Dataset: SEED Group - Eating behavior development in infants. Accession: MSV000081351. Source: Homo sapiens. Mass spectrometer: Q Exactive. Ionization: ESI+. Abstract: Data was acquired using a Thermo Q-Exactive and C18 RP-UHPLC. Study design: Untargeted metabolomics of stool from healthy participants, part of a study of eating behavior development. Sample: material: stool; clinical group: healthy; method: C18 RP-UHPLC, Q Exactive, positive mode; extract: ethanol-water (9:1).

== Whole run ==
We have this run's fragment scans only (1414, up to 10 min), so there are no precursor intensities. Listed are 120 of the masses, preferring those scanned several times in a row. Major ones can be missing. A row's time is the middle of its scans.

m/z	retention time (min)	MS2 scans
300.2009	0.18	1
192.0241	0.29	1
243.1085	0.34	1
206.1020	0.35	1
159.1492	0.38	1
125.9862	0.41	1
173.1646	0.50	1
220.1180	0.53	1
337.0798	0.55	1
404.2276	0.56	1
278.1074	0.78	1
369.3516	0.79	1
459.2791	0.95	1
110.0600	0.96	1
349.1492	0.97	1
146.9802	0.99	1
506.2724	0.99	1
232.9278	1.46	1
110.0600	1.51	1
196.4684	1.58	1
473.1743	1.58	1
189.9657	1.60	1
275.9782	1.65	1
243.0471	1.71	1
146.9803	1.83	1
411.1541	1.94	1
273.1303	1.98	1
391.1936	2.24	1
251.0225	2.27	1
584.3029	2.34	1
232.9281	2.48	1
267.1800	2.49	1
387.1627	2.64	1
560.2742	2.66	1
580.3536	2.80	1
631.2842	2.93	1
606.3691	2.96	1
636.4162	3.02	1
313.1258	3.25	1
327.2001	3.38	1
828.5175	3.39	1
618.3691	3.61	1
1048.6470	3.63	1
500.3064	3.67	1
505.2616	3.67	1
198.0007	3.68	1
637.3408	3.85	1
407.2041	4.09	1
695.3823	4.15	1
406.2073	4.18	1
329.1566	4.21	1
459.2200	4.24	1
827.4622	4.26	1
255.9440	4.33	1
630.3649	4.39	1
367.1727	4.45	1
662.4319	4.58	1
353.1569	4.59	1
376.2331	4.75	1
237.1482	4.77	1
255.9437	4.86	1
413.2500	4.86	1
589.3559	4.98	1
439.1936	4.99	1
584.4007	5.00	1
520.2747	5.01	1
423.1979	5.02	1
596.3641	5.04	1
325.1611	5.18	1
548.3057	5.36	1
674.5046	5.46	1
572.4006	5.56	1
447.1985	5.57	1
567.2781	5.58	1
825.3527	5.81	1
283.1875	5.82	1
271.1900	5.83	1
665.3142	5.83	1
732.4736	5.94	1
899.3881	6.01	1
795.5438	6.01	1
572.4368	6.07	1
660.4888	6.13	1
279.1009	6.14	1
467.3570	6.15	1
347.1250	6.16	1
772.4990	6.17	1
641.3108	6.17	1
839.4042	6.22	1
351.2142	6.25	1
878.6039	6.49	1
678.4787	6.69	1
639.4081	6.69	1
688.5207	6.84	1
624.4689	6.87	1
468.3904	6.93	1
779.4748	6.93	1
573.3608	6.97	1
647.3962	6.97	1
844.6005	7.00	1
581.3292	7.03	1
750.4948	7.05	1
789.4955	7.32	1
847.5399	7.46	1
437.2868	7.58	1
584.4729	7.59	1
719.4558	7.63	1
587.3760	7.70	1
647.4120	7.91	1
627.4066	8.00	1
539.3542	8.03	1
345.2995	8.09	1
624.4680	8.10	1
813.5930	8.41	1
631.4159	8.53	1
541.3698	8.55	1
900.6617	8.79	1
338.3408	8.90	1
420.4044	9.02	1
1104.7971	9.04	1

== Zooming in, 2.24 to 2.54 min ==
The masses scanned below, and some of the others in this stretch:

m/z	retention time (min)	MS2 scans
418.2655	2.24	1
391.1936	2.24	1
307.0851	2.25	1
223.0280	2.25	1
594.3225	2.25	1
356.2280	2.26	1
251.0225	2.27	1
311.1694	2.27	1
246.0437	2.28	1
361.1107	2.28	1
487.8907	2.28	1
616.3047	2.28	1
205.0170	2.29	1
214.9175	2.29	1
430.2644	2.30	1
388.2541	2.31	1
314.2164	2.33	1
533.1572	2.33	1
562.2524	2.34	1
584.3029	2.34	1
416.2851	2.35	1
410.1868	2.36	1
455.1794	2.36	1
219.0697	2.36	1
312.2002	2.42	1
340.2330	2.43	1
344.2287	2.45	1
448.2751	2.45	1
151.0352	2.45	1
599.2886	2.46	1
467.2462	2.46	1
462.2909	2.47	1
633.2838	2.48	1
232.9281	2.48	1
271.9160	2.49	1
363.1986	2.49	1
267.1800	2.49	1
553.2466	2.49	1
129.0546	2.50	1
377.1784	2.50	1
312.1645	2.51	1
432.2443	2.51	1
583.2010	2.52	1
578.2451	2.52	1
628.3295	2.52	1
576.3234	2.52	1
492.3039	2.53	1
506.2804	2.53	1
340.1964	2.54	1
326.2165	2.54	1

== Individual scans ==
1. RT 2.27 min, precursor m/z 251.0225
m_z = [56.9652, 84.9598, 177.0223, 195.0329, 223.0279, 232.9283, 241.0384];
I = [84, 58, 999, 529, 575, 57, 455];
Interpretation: Likely calcium adduct ion: CaC10H11O5+.

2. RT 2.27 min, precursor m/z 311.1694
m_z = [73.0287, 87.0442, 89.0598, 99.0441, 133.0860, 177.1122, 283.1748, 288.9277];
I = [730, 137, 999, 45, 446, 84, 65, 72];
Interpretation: Likely O=COCCOCCOCCOCCOCCOCCO (C13H26O8, [M+H]+).
Peak formulas, by exact mass:
- 283.1748 C12H27O7+
- 177.1122 C8H17O4+ from *CCOCCOCCOCCO
- 99.0441 C5H7O2+
- 89.0598 C4H9O2+ from *CCOCCO
- 87.0442 C4H7O2+
- 73.0287 C3H5O2+
Candidates for C13H26O8 [M+H]+, with the chance of each:
- O=COCCOCCOCCOCCOCCOCCO: 71%
- O=C(O)CCOCCOCCOCCOCCOCCO: 3%
- not listed: 26%

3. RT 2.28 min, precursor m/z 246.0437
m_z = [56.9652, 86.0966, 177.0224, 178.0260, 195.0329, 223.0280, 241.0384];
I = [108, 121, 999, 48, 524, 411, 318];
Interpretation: Likely calcium adduct ion: CaC11H12NO3+.

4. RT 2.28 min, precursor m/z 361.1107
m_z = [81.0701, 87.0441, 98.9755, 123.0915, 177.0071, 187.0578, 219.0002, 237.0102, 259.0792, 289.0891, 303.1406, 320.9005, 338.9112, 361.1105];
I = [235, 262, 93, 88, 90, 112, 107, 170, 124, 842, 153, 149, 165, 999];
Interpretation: Likely calcium adduct ion: CaC13H25N2O5S+.

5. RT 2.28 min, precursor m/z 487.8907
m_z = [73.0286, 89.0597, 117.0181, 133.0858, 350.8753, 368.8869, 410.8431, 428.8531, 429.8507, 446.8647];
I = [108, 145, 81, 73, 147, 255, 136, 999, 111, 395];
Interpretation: Likely inorganic or metal-containing ion.

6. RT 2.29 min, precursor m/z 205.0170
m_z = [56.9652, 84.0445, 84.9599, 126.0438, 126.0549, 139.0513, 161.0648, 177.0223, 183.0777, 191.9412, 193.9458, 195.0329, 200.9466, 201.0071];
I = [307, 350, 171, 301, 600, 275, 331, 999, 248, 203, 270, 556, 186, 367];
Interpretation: Likely calcium adduct ion: CaC9H9O3+.

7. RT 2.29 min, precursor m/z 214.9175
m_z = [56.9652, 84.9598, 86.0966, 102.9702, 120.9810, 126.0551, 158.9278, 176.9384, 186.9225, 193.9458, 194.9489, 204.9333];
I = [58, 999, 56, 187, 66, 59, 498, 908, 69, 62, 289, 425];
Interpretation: Likely inorganic or metal-containing ion.

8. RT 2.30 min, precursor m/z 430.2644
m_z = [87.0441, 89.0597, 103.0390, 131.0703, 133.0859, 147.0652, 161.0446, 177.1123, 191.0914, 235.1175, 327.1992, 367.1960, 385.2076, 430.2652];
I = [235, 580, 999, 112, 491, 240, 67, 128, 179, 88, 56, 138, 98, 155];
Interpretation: [M+NH4]+ of C18H36O10; best candidate, uncertain: CCOC(=O)COCCOCCOCCOCCOCCOCCOCCO.
Peak formulas, by exact mass:
- 430.2652 precursor
- 385.2076 C16H33O10+
- 367.1960 C16H31O9+
- 235.1175 C10H19O6+
- 191.0914 C8H15O5+
- 177.1123 C8H17O4+
- 161.0446 C6H9O5+
- 147.0652 C6H11O4+
- 131.0703 C6H11O3+
- 103.0390 C4H7O3+
- 89.0597 C4H9O2+
- 87.0441 C4H7O2+
Candidates for C18H36O10 [M+NH4]+, with the chance of each:
- CCOC(=O)COCCOCCOCCOCCOCCOCCOCCO: 68%
- COC(=O)CCOCCOCCOCCOCCOCCOCCOCCO: 5%
- not listed: 27%

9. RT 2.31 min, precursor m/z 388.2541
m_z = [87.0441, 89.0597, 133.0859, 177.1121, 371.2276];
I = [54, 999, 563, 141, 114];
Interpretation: C16H34O9, seen as [M+NH4]+; assigned to Octaethylene glycol, OCCOCCOCCOCCOCCOCCOCCOCCO.
Peak formulas, by exact mass:
- 371.2276 C16H35O9+
- 177.1121 C8H17O4+ from *CCOCCOCCOCCO
- 89.0597 C4H9O2+ from *CCOCCO
- 87.0441 C4H7O2+
Candidates for C16H34O9 [M+NH4]+, with the chance of each:
- Octaethylene glycol, OCCOCCOCCOCCOCCOCCOCCOCCO: 91%
- not listed: 9%

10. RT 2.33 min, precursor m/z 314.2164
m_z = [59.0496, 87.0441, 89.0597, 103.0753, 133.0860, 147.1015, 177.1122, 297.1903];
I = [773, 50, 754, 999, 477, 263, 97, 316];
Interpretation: Likely hexaethylene glycol monomethyl ether, COCCOCCOCCOCCOCCOCCO (C13H28O7, [M+NH4]+).
Peak formulas, by exact mass:
- 297.1903 C13H29O7+
- 147.1015 C7H15O3+ from *CCOCCOCCOC
- 103.0753 C5H11O2+ from *CCOCCOC
- 89.0597 C4H9O2+
- 87.0441 C4H7O2+
- 59.0496 C3H7O+
Candidates for C13H28O7 [M+NH4]+, with the chance of each:
- hexaethylene glycol monomethyl ether, COCCOCCOCCOCCOCCOCCO: 78%
- not listed: 22%

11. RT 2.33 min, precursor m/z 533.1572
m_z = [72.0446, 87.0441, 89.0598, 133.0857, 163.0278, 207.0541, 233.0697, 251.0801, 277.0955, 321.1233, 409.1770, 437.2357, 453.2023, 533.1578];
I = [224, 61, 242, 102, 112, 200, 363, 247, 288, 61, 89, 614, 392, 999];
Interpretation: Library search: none. No confident formula. Small ions: 89.0598 C4H9O2+, 87.0441 C4H7O2+, 72.0446 C3H6NO+. Commonly read as 89.0598 (polyethylene glycol unit), though other structures fit.

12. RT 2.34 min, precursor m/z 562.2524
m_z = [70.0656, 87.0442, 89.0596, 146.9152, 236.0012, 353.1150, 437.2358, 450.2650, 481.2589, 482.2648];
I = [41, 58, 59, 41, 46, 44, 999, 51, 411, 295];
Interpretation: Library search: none. No confident formula. Small ions: 89.0596 C4H9O2+, 87.0442 C4H7O2+.

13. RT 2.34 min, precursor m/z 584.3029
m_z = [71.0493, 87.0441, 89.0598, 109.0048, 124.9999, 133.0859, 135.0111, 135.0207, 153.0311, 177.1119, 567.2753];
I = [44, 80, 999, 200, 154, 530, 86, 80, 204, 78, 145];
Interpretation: Tentative composition C25H42N7O9+. Another ion of the same compound would help confirm this.
Peak formulas, by exact mass:
- 567.2753 C25H39N6O9+
- 177.1119 C8H17O4+
- 89.0598 C4H9O2+
- 87.0441 C4H7O2+
- 71.0493 C4H7O+

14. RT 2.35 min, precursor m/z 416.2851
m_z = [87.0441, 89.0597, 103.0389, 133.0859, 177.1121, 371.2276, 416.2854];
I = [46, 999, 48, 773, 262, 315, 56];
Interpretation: Likely formula C18H38O9 ([M+NH4]+, ion C18H42NO9+).
Peak formulas, by exact mass:
- 416.2854 precursor
- 371.2276 C16H35O9+
- 177.1121 C8H17O4+
- 103.0389 C4H7O3+
- 89.0597 C4H9O2+
- 87.0441 C4H7O2+
Candidates for C18H38O9 [M+NH4]+, with the chance of each:
- 3,6,9,12,15,18,21,24-octaoxahexacosan-1-ol, CCOCCOCCOCCOCCOCCOCCOCCOCCO: 41%
- not listed: 59%

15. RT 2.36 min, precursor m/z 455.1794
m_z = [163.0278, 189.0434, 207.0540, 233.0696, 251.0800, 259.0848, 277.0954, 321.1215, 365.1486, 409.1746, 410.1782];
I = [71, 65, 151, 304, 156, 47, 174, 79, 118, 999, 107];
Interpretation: Likely metal adduct ion.

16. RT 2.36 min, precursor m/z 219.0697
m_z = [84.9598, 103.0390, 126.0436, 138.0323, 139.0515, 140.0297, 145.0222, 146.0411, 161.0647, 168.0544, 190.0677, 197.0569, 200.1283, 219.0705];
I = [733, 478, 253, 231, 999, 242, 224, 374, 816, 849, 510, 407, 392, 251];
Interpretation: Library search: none. No confident formula. Small ions: 103.0390 C4H7O3+.

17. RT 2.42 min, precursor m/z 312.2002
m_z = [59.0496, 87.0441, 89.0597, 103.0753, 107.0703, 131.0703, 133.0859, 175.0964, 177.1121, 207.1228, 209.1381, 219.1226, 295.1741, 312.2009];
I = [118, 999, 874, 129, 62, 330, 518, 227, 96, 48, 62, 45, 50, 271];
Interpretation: Likely formula C13H26O7 ([M+NH4]+, ion C13H30NO7+).
Peak formulas, by exact mass:
- 312.2009 precursor
- 295.1741 C13H27O7+
- 219.1226 C10H19O5+
- 209.1381 C9H21O5+
- 207.1228 C9H19O5+
- 177.1121 C8H17O4+
- 131.0703 C6H11O3+
- 107.0703 C4H11O3+
- 103.0753 C5H11O2+
- 89.0597 C4H9O2+
- 87.0441 C4H7O2+
- 59.0496 C3H7O+
Candidates for C13H26O7 [M+NH4]+, with the chance of each:
- COCCOCCOCCOCCOCCC(=O)OC: 29%
- OCCOCCOCCOCCOCCOCC1CO1: 4%
- COCCOCCOCCOCCOCCOCC=O: 4%
- not listed: 63%

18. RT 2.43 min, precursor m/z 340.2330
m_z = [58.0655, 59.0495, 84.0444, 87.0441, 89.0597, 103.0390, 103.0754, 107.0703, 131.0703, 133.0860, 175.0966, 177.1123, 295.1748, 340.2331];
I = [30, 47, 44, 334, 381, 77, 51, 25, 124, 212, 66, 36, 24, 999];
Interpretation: Tentative composition C15H34NO7+. Another ion of the same compound would help confirm this.
Peak formulas, by exact mass:
- 340.2331 precursor
- 295.1748 C13H27O7+
- 177.1123 C8H17O4+
- 175.0966 C8H15O4+
- 131.0703 C6H11O3+
- 107.0703 C4H11O3+
- 103.0754 C5H11O2+
- 103.0390 C4H7O3+
- 89.0597 C4H9O2+
- 87.0441 C4H7O2+
- 84.0444 C4H6NO+
- 59.0495 C3H7O+
- 58.0655 C3H8N+

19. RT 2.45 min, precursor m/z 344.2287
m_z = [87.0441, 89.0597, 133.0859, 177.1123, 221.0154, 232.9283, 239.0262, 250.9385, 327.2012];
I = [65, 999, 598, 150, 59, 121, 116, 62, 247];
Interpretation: C14H30O8, seen as [M+NH4]+; assigned to heptaethylene glycol, OCCOCCOCCOCCOCCOCCOCCO. Likely class: Organooxygen compounds.
Peak formulas, by exact mass:
- 327.2012 C14H31O8+
- 177.1123 C8H17O4+ from *CCOCCOCCOCCO
- 89.0597 C4H9O2+ from *CCOCCO
- 87.0441 C4H7O2+
Candidates for C14H30O8 [M+NH4]+, with the chance of each:
- heptaethylene glycol, OCCOCCOCCOCCOCCOCCOCCO: 94%
- not listed: 6%

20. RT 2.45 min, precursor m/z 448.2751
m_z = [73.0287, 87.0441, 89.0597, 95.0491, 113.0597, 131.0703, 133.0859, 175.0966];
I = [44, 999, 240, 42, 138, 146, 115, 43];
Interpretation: Tentative composition C18H42NO11+.
Peak formulas, by exact mass:
- 175.0966 C8H15O4+
- 131.0703 C6H11O3+
- 113.0597 C6H9O2+
- 95.0491 C6H7O+
- 89.0597 C4H9O2+
- 87.0441 C4H7O2+
- 73.0287 C3H5O2+

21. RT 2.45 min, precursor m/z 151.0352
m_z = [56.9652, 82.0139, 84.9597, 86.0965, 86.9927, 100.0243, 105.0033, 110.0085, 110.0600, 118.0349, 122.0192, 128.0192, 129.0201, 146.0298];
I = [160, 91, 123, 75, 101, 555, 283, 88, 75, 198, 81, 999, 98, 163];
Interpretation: Likely magnesium adduct ion: MgC5H7N2O2+. This scan alone may not settle the call.

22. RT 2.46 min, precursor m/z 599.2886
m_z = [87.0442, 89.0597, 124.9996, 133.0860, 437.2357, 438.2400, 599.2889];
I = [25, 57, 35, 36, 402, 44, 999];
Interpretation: Likely formula C24H48O15 ([M+Na]+, ion C24H48NaO15+). Another ion of the same compound would help confirm this.
Peak formulas, by exact mass:
- 599.2889 precursor
- 437.2357 C18H38NaO10+
- 89.0597 C4H9O2+
- 87.0442 C4H7O2+

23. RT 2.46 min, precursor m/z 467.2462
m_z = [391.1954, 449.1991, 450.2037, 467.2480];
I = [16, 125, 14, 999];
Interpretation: Ion formula C19H40NaO11+; adduct and structure open. Another ion of the same compound would help confirm this.

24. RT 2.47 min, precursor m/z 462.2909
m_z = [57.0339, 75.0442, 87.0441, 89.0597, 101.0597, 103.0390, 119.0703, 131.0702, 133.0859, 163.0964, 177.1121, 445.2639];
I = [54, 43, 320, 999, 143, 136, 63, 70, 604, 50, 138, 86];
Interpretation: Likely formula C19H40O11 ([M+NH4]+, ion C19H44NO11+).
Peak formulas, by exact mass:
- 445.2639 C19H41O11+
- 177.1121 C8H17O4+
- 163.0964 C7H15O4+
- 131.0702 C6H11O3+
- 119.0703 C5H11O3+
- 103.0390 C4H7O3+
- 101.0597 C5H9O2+
- 89.0597 C4H9O2+
- 87.0441 C4H7O2+
- 75.0442 C3H7O2+
- 57.0339 C3H5O+
Candidates for C19H40O11 [M+NH4]+, with the chance of each:
- OCCOCCOCCOCCOCCOCCOCCOCCOCC(O)CO (in silico): 8%
- OCCOCCOCCOCCOCCOCCOCCOCCOCCOCO: 3%
- not listed: 89%

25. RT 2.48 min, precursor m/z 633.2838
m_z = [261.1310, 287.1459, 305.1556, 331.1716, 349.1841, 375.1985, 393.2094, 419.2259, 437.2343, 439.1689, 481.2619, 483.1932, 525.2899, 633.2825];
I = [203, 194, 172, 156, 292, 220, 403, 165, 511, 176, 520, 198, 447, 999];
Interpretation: Tentative composition C27H42N6NaO10+. Another ion of the same compound would help confirm this.

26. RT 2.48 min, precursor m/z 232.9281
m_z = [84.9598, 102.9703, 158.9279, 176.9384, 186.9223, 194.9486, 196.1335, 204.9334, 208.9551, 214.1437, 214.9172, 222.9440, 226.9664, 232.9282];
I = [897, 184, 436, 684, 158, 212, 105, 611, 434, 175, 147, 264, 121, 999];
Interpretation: Likely inorganic or metal-containing ion.

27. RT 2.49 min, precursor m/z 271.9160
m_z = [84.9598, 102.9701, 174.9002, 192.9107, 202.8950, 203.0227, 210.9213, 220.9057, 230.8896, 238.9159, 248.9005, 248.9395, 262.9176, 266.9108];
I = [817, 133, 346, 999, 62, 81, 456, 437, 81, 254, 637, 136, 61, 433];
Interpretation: Likely inorganic or metal-containing ion.

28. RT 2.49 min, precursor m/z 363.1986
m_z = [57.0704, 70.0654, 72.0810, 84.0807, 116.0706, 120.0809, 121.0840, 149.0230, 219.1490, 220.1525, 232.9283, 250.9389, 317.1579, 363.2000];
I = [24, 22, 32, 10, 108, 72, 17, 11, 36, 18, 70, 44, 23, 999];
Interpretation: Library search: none. No confident formula. Losses from the precursor: C2H6O to 317.1579. Small ions: 120.0809 C8H10N+, 116.0706 C5H10NO2+, 84.0807 C5H10N+, 72.0810 C4H10N+, 70.0654 C4H8N+. Commonly read as 120.0809 (phenylalanine immonium), 70.0654 (proline immonium), though other structures fit.

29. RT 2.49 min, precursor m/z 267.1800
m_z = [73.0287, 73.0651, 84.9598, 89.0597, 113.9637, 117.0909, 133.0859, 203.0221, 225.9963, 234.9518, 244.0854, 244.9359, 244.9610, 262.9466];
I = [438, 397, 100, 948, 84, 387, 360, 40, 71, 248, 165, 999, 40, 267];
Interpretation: Ion formula C12H27O6+; adduct and structure open. Likely class: Organooxygen compounds.
Peak formulas, by exact mass:
- 117.0909 C6H13O2+
- 89.0597 C4H9O2+
- 73.0651 C4H9O+
- 73.0287 C3H5O2+

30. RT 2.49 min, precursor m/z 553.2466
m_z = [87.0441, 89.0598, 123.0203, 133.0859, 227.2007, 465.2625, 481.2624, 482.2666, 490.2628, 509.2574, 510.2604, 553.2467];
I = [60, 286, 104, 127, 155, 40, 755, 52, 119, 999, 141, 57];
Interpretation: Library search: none. No confident formula. Losses from the precursor: CO2 to 509.2574. Small ions: 89.0598 C4H9O2+, 87.0441 C4H7O2+. Commonly read as 89.0598 (polyethylene glycol unit), though other structures fit.

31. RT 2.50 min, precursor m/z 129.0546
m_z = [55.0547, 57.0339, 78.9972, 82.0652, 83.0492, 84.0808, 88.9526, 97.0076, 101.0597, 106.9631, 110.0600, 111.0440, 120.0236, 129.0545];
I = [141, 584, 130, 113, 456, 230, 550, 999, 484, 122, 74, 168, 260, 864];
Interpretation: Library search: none. No confident formula. Losses from the precursor: H2O to 111.0440, CO to 101.0597, CH2O2 to 83.0492, C2H2O3 to 55.0547. Small ions: 111.0440 C6H7O2+, 101.0597 C5H9O2+, 83.0492 C5H7O+, 57.0339 C3H5O+, 55.0547 C4H7+.

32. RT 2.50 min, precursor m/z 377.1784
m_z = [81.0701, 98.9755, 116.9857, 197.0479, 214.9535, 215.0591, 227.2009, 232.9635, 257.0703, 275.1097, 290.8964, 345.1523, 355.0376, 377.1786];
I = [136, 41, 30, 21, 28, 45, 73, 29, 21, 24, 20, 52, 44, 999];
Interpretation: Ion formula C15H30NaO9+; adduct and structure open. This scan alone may not settle the call.

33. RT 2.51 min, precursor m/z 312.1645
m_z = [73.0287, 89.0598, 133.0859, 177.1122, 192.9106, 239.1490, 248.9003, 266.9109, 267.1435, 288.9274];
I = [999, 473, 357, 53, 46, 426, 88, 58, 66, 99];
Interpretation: Likely formula C12H22O8 ([M+NH4]+, ion C12H26NO8+).
Peak formulas, by exact mass:
- 267.1435 C11H23O7+
- 239.1490 C10H23O6+
- 177.1122 C8H17O4+
- 89.0598 C4H9O2+
- 73.0287 C3H5O2+
Candidates for C12H22O8 [M+NH4]+, with the chance of each:
- O=COCCOCCOCCOCCOCCOC=O (in silico): 14%
- O=C(O)CCOCCOCCOCCOCCC(=O)O: 7%
- not listed: 79%

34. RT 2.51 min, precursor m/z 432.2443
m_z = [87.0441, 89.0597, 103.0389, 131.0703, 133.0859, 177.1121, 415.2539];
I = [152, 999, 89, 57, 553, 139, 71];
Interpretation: Tentative composition C17H38NO11+.
Peak formulas, by exact mass:
- 177.1121 C8H17O4+
- 131.0703 C6H11O3+
- 103.0389 C4H7O3+
- 89.0597 C4H9O2+
- 87.0441 C4H7O2+
Candidates for C17H34O11 [M+NH4]+, with the chance of each:
- O=C(O)OCCOCCOCCOCCOCCOCCOCCOCCO: 49%
- not listed: 51%

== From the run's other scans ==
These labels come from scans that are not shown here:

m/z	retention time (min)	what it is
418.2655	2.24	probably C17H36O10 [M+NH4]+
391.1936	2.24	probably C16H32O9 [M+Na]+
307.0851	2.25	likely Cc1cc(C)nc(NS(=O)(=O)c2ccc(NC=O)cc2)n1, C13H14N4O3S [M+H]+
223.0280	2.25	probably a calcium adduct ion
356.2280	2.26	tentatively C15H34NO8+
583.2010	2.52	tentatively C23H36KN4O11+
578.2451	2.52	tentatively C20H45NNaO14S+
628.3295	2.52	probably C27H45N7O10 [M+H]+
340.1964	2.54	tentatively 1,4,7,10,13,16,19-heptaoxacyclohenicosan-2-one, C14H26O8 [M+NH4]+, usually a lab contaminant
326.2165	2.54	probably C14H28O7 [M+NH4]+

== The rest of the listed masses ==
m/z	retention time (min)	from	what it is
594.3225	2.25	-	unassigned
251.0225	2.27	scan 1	probably a calcium adduct ion
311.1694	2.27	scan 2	likely O=COCCOCCOCCOCCOCCOCCO, C13H26O8 [M+H]+, usually a lab contaminant
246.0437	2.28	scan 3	probably a calcium adduct ion
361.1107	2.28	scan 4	probably a calcium adduct ion
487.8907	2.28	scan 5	probably an inorganic or metal-containing ion
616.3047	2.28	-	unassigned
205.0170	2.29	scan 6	probably a calcium adduct ion
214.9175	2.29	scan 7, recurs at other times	probably an inorganic or metal-containing ion (perhaps background, or a peak's tail)
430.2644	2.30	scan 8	tentatively CCOC(=O)COCCOCCOCCOCCOCCOCCOCCO, C18H36O10 [M+NH4]+, usually a lab contaminant
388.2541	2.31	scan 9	Octaethylene glycol, C16H34O9 [M+NH4]+, usually a lab contaminant
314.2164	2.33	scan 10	likely hexaethylene glycol monomethyl ether, C13H28O7 [M+NH4]+, usually a lab contaminant
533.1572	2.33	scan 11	unassigned
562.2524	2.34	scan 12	unassigned
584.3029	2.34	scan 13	tentatively C25H42N7O9+
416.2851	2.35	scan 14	probably C18H38O9 [M+NH4]+
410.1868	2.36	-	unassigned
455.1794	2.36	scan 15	probably a metal adduct ion
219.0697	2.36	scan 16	unassigned
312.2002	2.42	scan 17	probably C13H26O7 [M+NH4]+
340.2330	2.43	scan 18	tentatively C15H34NO7+
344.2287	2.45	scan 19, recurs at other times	heptaethylene glycol, C14H30O8 [M+NH4]+, usually a lab contaminant (perhaps background, or a peak's tail)
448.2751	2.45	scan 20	tentatively C18H42NO11+
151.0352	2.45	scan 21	probably a magnesium adduct ion
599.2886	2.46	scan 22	probably C24H48O15 [M+Na]+
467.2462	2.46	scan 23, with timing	probably [M+Na]+ of the molecule that gives 462.2909 (C19H40O11)
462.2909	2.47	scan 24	probably C19H40O11 [M+NH4]+
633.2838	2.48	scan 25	tentatively C27H42N6NaO10+
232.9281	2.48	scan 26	probably an inorganic or metal-containing ion
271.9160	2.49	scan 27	probably an inorganic or metal-containing ion
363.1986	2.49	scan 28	unassigned
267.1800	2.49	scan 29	C12H27O6+
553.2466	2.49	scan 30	unassigned
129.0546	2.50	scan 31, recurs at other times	unassigned (perhaps background, or a peak's tail)
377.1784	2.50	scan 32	probably C15H30NaO9+
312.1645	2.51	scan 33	probably C12H22O8 [M+NH4]+
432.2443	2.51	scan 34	tentatively C17H38NO11+
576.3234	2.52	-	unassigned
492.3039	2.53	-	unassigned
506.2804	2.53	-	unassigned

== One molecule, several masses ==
- At 2.47 min, 2 masses probably come from one molecule, C19H40O11: 462.2909 [M+NH4]+ and 467.2462 [M+Na]+.